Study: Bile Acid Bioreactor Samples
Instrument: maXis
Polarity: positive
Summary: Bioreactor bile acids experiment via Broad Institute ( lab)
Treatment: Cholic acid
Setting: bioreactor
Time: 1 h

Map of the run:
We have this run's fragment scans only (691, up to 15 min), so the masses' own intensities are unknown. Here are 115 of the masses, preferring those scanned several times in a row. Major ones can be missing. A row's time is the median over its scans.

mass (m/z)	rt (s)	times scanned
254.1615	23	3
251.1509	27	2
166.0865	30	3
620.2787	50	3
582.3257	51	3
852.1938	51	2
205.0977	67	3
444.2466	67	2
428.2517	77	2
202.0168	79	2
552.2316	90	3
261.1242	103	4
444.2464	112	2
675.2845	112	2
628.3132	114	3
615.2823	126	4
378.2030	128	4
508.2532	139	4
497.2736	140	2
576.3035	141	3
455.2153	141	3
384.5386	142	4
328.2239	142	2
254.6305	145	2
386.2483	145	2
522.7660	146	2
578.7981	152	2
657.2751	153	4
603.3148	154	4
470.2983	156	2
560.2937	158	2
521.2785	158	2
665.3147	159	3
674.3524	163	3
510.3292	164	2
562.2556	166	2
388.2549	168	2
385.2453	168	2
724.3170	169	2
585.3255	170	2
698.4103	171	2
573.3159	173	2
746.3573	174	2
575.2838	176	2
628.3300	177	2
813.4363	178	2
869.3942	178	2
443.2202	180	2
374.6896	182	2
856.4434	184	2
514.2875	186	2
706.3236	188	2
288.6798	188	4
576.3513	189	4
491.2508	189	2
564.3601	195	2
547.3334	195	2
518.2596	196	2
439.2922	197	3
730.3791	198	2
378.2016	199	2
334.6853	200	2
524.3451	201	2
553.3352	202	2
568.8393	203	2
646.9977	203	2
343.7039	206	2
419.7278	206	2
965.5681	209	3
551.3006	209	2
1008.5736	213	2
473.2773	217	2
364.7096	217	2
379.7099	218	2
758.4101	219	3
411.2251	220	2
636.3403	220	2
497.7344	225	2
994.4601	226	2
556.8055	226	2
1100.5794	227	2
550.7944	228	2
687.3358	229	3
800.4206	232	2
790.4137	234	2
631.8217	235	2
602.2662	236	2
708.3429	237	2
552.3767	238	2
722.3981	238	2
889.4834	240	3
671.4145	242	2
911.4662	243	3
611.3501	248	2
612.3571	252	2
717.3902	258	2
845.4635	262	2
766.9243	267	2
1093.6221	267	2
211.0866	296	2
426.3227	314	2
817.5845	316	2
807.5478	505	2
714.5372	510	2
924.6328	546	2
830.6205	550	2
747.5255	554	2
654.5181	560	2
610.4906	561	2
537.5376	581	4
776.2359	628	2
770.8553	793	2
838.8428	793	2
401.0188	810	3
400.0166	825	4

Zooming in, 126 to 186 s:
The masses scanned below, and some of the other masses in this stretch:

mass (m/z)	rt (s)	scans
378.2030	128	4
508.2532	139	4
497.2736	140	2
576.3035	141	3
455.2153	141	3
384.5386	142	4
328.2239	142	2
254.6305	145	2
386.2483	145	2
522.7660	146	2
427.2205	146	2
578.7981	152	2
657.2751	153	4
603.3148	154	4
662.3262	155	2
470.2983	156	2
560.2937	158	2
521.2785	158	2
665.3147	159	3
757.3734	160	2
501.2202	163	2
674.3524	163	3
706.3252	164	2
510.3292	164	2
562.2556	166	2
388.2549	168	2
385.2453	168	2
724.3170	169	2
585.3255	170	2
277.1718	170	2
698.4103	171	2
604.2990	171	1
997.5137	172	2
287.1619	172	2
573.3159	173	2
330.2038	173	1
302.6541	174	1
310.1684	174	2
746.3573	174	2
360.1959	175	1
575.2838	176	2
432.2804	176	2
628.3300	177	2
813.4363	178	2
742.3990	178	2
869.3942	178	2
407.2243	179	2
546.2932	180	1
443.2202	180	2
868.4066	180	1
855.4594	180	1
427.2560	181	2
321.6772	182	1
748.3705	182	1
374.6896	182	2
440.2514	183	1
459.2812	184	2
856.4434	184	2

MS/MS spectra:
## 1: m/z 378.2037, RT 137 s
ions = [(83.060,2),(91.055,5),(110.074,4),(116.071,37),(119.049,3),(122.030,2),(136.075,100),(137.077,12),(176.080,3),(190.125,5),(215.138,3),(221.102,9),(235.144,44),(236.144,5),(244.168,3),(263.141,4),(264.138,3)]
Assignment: Likely Tyr-Val-Pro, CC(C)C(NC(=O)C(N)Cc1ccc(O)cc1)C(=O)N1CCCC1C(=O)O or a close isomer (C19H27N3O5, [M+H]+). (p = 0.78).
Fragment ions:
  91.055: C7H7+
  116.071: C5H10NO2+
  136.075: C8H10NO+
  235.144: C13H19N2O2+ (C6H9NO3 lost)
  236.144: C17H18N+

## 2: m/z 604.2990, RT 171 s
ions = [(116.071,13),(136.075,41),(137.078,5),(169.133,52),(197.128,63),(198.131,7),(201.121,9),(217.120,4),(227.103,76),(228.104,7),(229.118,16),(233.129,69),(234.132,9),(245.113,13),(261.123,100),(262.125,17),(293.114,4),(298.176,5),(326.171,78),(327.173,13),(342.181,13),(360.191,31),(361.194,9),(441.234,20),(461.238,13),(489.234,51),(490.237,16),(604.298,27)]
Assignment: Likely beta-casochemotide-1, CC(C)C(NC(=O)C1CCCN1C(=O)C(N)Cc1ccc(O)cc1)C(=O)NC(CCC(=O)O)C(=O)N1CCCC1C(=O)O or a close isomer (C29H41N5O9, [M+H]+). (p = 0.74).
Fragment ions:
  116.071: C5H10NO2+
  136.075: C8H10NO+
  169.133: C9H17N2O+
  197.128: C10H17N2O2+
  227.103: C10H15N2O4+
  229.118: C10H17N2O4+
  233.129: C13H17N2O2+
  245.113: C10H17N2O5+
  261.123: C14H17N2O3+
  342.181: C19H24N3O3+
  489.234: C24H33N4O7+ (C5H9NO2 lost)
  604.298: C29H42N5O9+ (precursor)

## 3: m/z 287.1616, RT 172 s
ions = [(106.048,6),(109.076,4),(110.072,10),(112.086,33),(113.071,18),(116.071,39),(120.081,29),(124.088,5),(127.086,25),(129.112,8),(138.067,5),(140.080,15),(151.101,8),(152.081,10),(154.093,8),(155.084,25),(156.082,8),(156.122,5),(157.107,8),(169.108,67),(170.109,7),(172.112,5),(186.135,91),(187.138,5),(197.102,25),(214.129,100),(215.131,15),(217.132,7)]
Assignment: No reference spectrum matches. Formula: undetermined. Small ions: 116.071 C5H10NO2+.

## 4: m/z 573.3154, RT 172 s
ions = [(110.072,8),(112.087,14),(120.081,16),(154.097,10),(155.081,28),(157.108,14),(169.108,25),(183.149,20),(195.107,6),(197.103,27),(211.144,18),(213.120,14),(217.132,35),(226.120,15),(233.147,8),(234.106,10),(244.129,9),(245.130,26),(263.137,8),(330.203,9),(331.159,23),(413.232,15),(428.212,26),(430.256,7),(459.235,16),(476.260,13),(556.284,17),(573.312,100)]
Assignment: Likely formula C27H40N8O6 ([M+H]+, ion C27H41N8O6+). (p = 0.92). Likely class: Polypeptides. This scan alone may not settle the call.
Fragment ions:
  112.087: C5H10N3+
  120.081: C8H10N+
  154.097: C7H12N3O+
  155.081: C7H11N2O2+
  157.108: C6H13N4O+
  169.108: C7H13N4O+
  183.149: C10H19N2O+
  211.144: C11H19N2O2+
  217.132: C13H17N2O+
  234.106: C8H16N3O5+
  459.235: C22H31N6O5+ (C5H10N2O lost)
  476.260: C22H34N7O5+ (C5H7NO lost)
  556.284: C27H38N7O6+ (NH3 lost)
  573.312: C27H41N8O6+ (precursor)

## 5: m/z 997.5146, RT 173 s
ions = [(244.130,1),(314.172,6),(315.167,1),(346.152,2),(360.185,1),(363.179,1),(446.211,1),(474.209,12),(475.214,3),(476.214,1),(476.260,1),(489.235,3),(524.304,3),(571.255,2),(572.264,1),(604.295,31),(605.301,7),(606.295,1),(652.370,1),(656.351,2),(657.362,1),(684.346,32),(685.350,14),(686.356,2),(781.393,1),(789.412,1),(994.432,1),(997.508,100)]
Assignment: Ion formula probably C46H69N12O13+. (p = 0.58)

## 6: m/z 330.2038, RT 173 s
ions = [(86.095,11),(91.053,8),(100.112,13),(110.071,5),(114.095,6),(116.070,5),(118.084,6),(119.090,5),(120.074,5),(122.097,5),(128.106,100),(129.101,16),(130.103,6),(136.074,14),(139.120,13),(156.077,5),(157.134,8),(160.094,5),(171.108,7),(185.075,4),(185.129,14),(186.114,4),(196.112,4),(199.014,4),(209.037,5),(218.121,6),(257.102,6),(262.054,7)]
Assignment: Likely formula C15H27N3O5 ([M+H]+, ion C15H28N3O5+). This scan alone may not settle the call. (p = 0.72).
Fragment ions:
  86.095: C5H12N+
  91.053: C7H7+
  100.112: C6H14N+
  110.071: C5H8N3+
  116.070: C5H10NO2+
  122.097: C8H12N+
  128.106: C7H14NO+
  129.101: C6H13N2O+
  136.074: C8H10NO+ (C7H18N2O4 lost)
  156.077: C6H10N3O2+ (C9H18O3 lost)
  157.134: C8H17N2O+ (C7H11NO4 lost)
  185.129: C9H17N2O2+ (C6H11NO3 lost)
  196.112: C14H14N+

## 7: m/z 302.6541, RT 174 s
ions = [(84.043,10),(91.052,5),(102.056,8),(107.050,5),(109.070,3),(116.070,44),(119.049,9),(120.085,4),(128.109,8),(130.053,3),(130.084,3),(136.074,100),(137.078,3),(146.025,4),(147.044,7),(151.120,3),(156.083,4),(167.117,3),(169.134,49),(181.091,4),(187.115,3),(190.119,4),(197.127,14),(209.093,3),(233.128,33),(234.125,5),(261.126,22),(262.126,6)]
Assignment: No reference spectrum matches. Formula: undetermined. Small ions: 102.056 C4H8NO2+.

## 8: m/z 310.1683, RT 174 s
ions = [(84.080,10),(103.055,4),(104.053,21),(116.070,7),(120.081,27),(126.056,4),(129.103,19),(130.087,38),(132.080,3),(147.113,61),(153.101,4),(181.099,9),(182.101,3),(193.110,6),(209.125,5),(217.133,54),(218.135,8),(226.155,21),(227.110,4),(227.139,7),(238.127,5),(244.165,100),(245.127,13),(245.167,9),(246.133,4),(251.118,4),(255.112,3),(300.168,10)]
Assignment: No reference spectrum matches. Formula: undetermined. Small ions: 116.070 C5H10NO2+, 84.080 C5H10N+.

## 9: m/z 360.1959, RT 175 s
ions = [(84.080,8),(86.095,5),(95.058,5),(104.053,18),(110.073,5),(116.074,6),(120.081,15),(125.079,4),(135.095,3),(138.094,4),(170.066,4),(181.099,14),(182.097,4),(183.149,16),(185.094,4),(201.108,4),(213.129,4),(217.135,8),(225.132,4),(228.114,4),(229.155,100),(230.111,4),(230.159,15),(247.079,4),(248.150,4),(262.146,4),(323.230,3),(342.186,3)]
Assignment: Likely formula C16H29N3O4S ([M+H]+, ion C16H30N3O4S+). (p = 0.86).
Candidates for C16H29N3O4S [M+H]+, with the chance of each:
  Met-Pro-Ile, CCC(C)C(NC(=O)C1CCCN1C(=O)C(N)CCSC)C(=O)O (0.26)
  Met-Pro-Leu, CSCCC(N)C(=O)N1CCCC1C(=O)NC(CC(C)C)C(=O)O (0.21)
  something else (0.53)
Fragment ions:
  84.080: C5H10N+
  86.095: C5H12N+
  104.053: C4H10NS+
  120.081: C8H10N+
  183.149: C10H19N2O+ (C6H11NO3S lost)
  229.155: C11H21N2O3+ (C5H9NOS lost)
  230.111: C9H16N3O4+ (C7H14S lost)

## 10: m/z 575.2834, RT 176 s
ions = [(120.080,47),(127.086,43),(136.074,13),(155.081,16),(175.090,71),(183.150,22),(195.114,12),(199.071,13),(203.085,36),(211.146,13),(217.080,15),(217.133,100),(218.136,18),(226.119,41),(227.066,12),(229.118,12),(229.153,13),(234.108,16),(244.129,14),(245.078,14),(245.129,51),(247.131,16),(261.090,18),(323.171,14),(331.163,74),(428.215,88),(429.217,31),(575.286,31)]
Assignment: Likely formula C27H38N6O8 ([M+H]+, ion C27H39N6O8+). (p = 0.87).
Candidates for C27H38N6O8 [M+H]+, with the chance of each:
  CC(NC(=O)CNC(=O)C1CCCN1C(=O)C1CCCN1C(=O)C(N)Cc1ccccc1)C(=O)NC(CO)C(=O)O (in silico) (0.14)
  NC(=O)CCC(NC(=O)C1CCCN1C(=O)C1CCCN1C(=O)C(N)Cc1ccccc1)C(=O)NC(CO)C(=O)O (0.07)
  something else (0.79)
Fragment ions:
  120.080: C8H10N+
  127.086: C6H11N2O+
  155.081: C7H11N2O2+
  183.150: C10H19N2O+
  195.114: C10H15N2O2+
  203.085: C16H11+
  211.146: C16H19+
  217.133: C13H17N2O+
  226.119: C10H16N3O3+
  229.153: C11H21N2O3+
  234.108: C8H16N3O5+
  244.129: C10H18N3O4+
  575.286: C27H39N6O8+ (precursor)

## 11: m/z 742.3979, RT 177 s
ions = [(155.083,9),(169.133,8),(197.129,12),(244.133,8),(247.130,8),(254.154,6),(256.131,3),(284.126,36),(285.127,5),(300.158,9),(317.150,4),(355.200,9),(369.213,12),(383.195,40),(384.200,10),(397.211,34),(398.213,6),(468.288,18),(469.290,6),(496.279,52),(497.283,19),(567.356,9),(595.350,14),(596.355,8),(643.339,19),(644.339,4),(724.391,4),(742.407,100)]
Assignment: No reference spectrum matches. Formula: undetermined.

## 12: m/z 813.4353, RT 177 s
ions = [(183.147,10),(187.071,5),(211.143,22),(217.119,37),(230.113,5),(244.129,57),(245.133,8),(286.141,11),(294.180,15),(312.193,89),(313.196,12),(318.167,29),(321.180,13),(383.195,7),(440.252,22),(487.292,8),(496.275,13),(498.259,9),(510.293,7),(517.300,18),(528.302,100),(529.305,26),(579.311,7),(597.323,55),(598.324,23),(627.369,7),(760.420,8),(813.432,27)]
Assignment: Likely formula C36H60N8O13 ([M+H]+, ion C36H61N8O13+). (p = 0.79).
Fragment ions:
  211.143: C11H19N2O2+
  294.180: C15H24N3O3+
  813.432: C36H61N8O13+ (precursor)

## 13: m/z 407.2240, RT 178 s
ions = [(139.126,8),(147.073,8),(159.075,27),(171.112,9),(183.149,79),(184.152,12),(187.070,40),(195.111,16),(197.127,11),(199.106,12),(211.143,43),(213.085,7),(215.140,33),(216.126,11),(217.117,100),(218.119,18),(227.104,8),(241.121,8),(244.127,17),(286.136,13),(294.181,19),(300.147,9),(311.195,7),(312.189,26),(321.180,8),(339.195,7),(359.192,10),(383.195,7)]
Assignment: Ion formula probably C18H32N4NaO5+. Another ion of the same compound would help confirm this. (p = 0.65).
Fragment ions:
  183.149: C10H19N2O+

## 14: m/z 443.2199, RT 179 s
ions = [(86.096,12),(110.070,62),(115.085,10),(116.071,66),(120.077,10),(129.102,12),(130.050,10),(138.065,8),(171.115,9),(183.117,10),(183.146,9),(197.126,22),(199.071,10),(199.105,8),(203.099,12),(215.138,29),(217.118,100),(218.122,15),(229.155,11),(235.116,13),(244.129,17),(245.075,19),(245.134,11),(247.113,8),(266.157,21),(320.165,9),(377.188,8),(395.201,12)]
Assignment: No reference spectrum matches. Formula: undetermined. Small ions: 116.071 C5H10NO2+, 115.085 C5H11N2O+, 86.096 C5H12N+.

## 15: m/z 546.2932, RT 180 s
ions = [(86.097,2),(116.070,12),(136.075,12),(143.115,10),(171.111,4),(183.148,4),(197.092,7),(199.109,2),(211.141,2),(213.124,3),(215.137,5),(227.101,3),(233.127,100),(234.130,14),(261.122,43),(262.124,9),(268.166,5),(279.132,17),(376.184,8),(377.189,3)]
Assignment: Tentatively CC(N)C(=O)NC(C(=O)N1CCCC1C(=O)NC(Cc1ccc(O)cc1)C(=O)N1CCCC1C(=O)O)C(C)C or a related isomer (C27H39N5O7, [M+H]+). (p = 0.63).
Fragment ions:
  116.070: C5H10NO2+
  136.075: C8H10NO+
  171.111: C8H15N2O2+
  183.148: C10H19N2O+
  197.092: C9H13N2O3+
  233.127: C13H17N2O2+
  261.122: C14H17N2O3+

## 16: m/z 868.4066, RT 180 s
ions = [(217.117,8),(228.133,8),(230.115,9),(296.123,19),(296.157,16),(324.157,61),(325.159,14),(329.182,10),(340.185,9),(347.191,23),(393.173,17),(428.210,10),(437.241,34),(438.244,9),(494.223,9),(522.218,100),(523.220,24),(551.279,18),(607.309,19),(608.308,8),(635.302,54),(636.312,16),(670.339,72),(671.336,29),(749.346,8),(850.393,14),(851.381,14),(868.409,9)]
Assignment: Ion formula probably C37H58N9O15+. (p = 0.79).
Fragment ions:
  850.393: C37H56N9O14+ (H2O lost)
  851.381: C37H55N8O15+ (NH3 lost)
  868.409: C37H58N9O15+ (precursor)

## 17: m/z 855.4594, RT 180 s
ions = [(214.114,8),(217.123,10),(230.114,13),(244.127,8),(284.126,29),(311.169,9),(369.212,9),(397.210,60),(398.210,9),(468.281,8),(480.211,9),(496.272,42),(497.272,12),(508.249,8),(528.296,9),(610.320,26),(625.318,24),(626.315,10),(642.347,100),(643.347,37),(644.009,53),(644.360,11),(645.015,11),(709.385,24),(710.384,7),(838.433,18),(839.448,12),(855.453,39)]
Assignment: Ion formula probably C37H63N10O13+. (p = 0.59).
Fragment ions:
  217.123: C14H17O2+
  838.433: C37H60N9O13+ (NH3 lost)
  855.453: C37H63N10O13+ (precursor)

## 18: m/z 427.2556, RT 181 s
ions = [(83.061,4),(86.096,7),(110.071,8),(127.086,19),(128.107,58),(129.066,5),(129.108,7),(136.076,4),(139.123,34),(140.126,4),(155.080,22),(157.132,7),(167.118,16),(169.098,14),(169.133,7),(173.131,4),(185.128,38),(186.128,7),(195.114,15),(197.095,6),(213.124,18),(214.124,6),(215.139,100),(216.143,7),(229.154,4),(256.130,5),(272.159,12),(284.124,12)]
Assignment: Likely formula C20H34N4O6 ([M+H]+, ion C20H35N4O6+). This scan alone may not settle the call. (p = 0.74).
Fragment ions:
  83.061: C4H7N2+
  86.096: C5H12N+
  110.071: C5H8N3+
  127.086: C6H11N2O+
  128.107: C7H14NO+
  129.066: C5H9N2O2+
  136.076: C8H10NO+
  139.123: C8H15N2+
  155.080: C7H11N2O2+
  157.132: C8H17N2O+
  167.118: C9H15N2O+
  169.098: C8H13N2O2+
  169.133: C9H17N2O+
  185.128: C9H17N2O2+
  186.128: C13H16N+
  197.095: C14H13O+
  213.124: C10H17N2O3+
  215.139: C10H19N2O3+
  256.130: C11H18N3O4+ (C9H17NO2 lost)
  272.159: C12H22N3O4+ (C8H13NO2 lost)
  284.124: C12H18N3O5+ (C8H17NO lost)

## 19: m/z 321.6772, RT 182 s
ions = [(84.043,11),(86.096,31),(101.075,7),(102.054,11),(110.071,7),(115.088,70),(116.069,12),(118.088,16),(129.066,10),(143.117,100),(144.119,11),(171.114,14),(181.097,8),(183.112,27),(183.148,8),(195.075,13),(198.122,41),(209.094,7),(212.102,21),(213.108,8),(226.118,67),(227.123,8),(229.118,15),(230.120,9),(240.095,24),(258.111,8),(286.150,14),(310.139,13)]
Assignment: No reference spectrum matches. Formula: undetermined. Small ions: 116.069 C5H10NO2+, 115.088 C5H11N2O+, 102.054 C4H8NO2+, 86.096 C5H12N+.

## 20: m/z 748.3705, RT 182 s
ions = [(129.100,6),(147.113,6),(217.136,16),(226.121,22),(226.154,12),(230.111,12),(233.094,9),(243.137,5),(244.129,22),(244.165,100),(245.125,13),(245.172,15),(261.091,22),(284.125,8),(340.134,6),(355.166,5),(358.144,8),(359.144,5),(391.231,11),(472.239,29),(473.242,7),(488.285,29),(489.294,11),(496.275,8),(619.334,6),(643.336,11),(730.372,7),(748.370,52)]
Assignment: Likely CSCCC(NC(=O)C(N)CCC(=O)O)C(=O)N1CCCC1C(=O)NC(Cc1ccccc1)C(=O)N1CCCC1C(=O)NC(CCCCN)C(=O)O or a close isomer (C35H53N7O9S, [M+H]+). (p = 0.74).
Fragment ions:
  147.113: C6H15N2O2+
  217.136: C10H21N2OS+
  226.154: C11H20N3O2+
  244.165: C11H22N3O3+
  748.370: C35H54N7O9S+ (precursor)

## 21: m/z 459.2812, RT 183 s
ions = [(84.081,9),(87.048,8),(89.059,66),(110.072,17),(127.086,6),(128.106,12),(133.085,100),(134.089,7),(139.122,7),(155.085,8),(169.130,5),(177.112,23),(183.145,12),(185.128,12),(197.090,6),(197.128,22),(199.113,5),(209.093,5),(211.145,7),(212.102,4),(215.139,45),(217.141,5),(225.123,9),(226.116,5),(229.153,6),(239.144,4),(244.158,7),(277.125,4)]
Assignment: Likely decaethylene glycol, OCCOCCOCCOCCOCCOCCOCCOCCOCCOCCO (C20H42O11, [M+H]+). (p = 0.83). Likely class: Organooxygen compounds.
Candidates for C20H42O11 [M+H]+, with the chance of each:
  decaethylene glycol, OCCOCCOCCOCCOCCOCCOCCOCCOCCOCCO (0.83)
  something else (0.17)
Fragment ions:
  89.059: C4H9O2+ (piece *CCOCCO)
  133.085: C6H13O3+ (piece *CCOCCOCCO)
  155.085: C12H11+
  177.112: C8H17O4+ (piece *CCOCCOCCOCCO)
  199.113: C14H15O+
  217.141: C11H21O4+
  239.144: C17H19O+

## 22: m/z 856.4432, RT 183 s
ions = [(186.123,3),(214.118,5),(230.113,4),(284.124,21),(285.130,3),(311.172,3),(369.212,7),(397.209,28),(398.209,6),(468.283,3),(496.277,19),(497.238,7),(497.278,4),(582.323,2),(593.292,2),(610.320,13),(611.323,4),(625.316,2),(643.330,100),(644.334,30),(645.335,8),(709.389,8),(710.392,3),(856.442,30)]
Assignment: Likely formula C37H61N9O14 ([M+H]+, ion C37H62N9O14+). (p = 0.84).
Candidates for C37H61N9O14 [M+H]+, with the chance of each:
  CCC(C)C(NC(=O)C(CCC(=O)O)NC(=O)CNC(=O)C1CCCN1C(=O)C(NC(=O)C(N)CC(N)=O)C(C)C)C(=O)NC(C(=O)NC(CCC(=O)O)C(=O)O)C(C)C (in silico) (0.07)
  CC(C)CC(NC(=O)C(CCC(=O)O)NC(=O)CNC(=O)C1CCCN1C(=O)C(NC(=O)C(N)CC(N)=O)C(C)C)C(=O)NC(C(=O)NC(CCC(=O)O)C(=O)O)C(C)C (in silico) (0.04)
  something else (0.89)
Fragment ions:
  214.118: C9H16N3O3+
  856.442: C37H62N9O14+ (precursor)

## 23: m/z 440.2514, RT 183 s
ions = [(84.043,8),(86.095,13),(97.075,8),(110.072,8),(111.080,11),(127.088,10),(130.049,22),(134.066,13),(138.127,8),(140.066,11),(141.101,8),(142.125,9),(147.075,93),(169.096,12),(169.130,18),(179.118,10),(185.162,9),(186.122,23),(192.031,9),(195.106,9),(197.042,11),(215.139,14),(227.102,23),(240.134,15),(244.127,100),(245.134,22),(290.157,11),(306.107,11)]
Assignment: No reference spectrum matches. Formula: undetermined. Small ions: 86.095 C5H12N+.

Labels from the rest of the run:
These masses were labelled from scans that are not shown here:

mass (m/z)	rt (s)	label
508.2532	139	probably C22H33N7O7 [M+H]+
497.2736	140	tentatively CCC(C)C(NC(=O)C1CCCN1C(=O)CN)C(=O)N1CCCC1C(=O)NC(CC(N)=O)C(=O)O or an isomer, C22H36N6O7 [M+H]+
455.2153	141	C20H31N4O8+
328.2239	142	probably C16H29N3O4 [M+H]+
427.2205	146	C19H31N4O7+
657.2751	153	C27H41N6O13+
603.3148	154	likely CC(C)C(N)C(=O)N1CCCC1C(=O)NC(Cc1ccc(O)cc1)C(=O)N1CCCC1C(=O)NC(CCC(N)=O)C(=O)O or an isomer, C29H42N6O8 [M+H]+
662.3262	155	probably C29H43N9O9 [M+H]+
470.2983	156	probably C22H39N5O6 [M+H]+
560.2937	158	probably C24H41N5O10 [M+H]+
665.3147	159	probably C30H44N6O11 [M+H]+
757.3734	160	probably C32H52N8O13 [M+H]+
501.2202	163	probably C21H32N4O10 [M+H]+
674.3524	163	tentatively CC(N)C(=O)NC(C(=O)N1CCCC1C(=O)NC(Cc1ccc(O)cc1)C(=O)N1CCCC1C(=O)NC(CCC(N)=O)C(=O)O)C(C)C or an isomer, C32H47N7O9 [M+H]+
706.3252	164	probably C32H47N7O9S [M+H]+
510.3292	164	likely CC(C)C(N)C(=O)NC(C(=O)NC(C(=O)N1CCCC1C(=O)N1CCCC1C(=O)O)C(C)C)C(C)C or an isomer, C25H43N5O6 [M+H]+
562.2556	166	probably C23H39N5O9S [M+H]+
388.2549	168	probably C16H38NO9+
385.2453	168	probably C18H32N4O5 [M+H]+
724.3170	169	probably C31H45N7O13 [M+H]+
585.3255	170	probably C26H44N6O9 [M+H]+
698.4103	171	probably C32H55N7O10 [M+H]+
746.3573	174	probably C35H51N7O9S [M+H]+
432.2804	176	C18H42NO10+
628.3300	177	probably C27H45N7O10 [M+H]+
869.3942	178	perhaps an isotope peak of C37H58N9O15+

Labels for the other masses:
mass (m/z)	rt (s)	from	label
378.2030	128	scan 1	likely Tyr-Val-Pro or an isomer, C19H27N3O5 [M+H]+
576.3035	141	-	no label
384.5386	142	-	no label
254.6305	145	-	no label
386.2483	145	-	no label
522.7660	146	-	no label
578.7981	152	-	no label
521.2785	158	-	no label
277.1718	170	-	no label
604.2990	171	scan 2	likely beta-casochemotide-1 or an isomer, C29H41N5O9 [M+H]+
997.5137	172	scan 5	tentatively C46H69N12O13+
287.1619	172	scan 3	no label
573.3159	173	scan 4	probably C27H40N8O6 [M+H]+
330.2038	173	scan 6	probably C15H27N3O5 [M+H]+
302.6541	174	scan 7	no label
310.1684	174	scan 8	no label
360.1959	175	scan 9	probably C16H29N3O4S [M+H]+
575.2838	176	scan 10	probably C27H38N6O8 [M+H]+
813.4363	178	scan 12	probably C36H60N8O13 [M+H]+
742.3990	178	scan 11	no label
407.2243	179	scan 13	tentatively C18H32N4NaO5+
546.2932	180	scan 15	tentatively CC(N)C(=O)NC(C(=O)N1CCCC1C(=O)NC(Cc1ccc(O)cc1)C(=O)N1CCCC1C(=O)O)C(C)C or an isomer, C27H39N5O7 [M+H]+
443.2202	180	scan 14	no label
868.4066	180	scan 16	tentatively C37H58N9O15+
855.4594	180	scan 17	tentatively C37H63N10O13+
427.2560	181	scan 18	probably C20H34N4O6 [M+H]+
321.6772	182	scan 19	no label
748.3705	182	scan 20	likely CSCCC(NC(=O)C(N)CCC(=O)O)C(=O)N1CCCC1C(=O)NC(Cc1ccccc1)C(=O)N1CCCC1C(=O)NC(CCCCN)C(=O)O or an isomer, C35H53N7O9S [M+H]+
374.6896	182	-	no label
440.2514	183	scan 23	no label
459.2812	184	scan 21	likely decaethylene glycol, C20H42O11 [M+H]+, usually a lab contaminant
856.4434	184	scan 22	probably C37H61N9O14 [M+H]+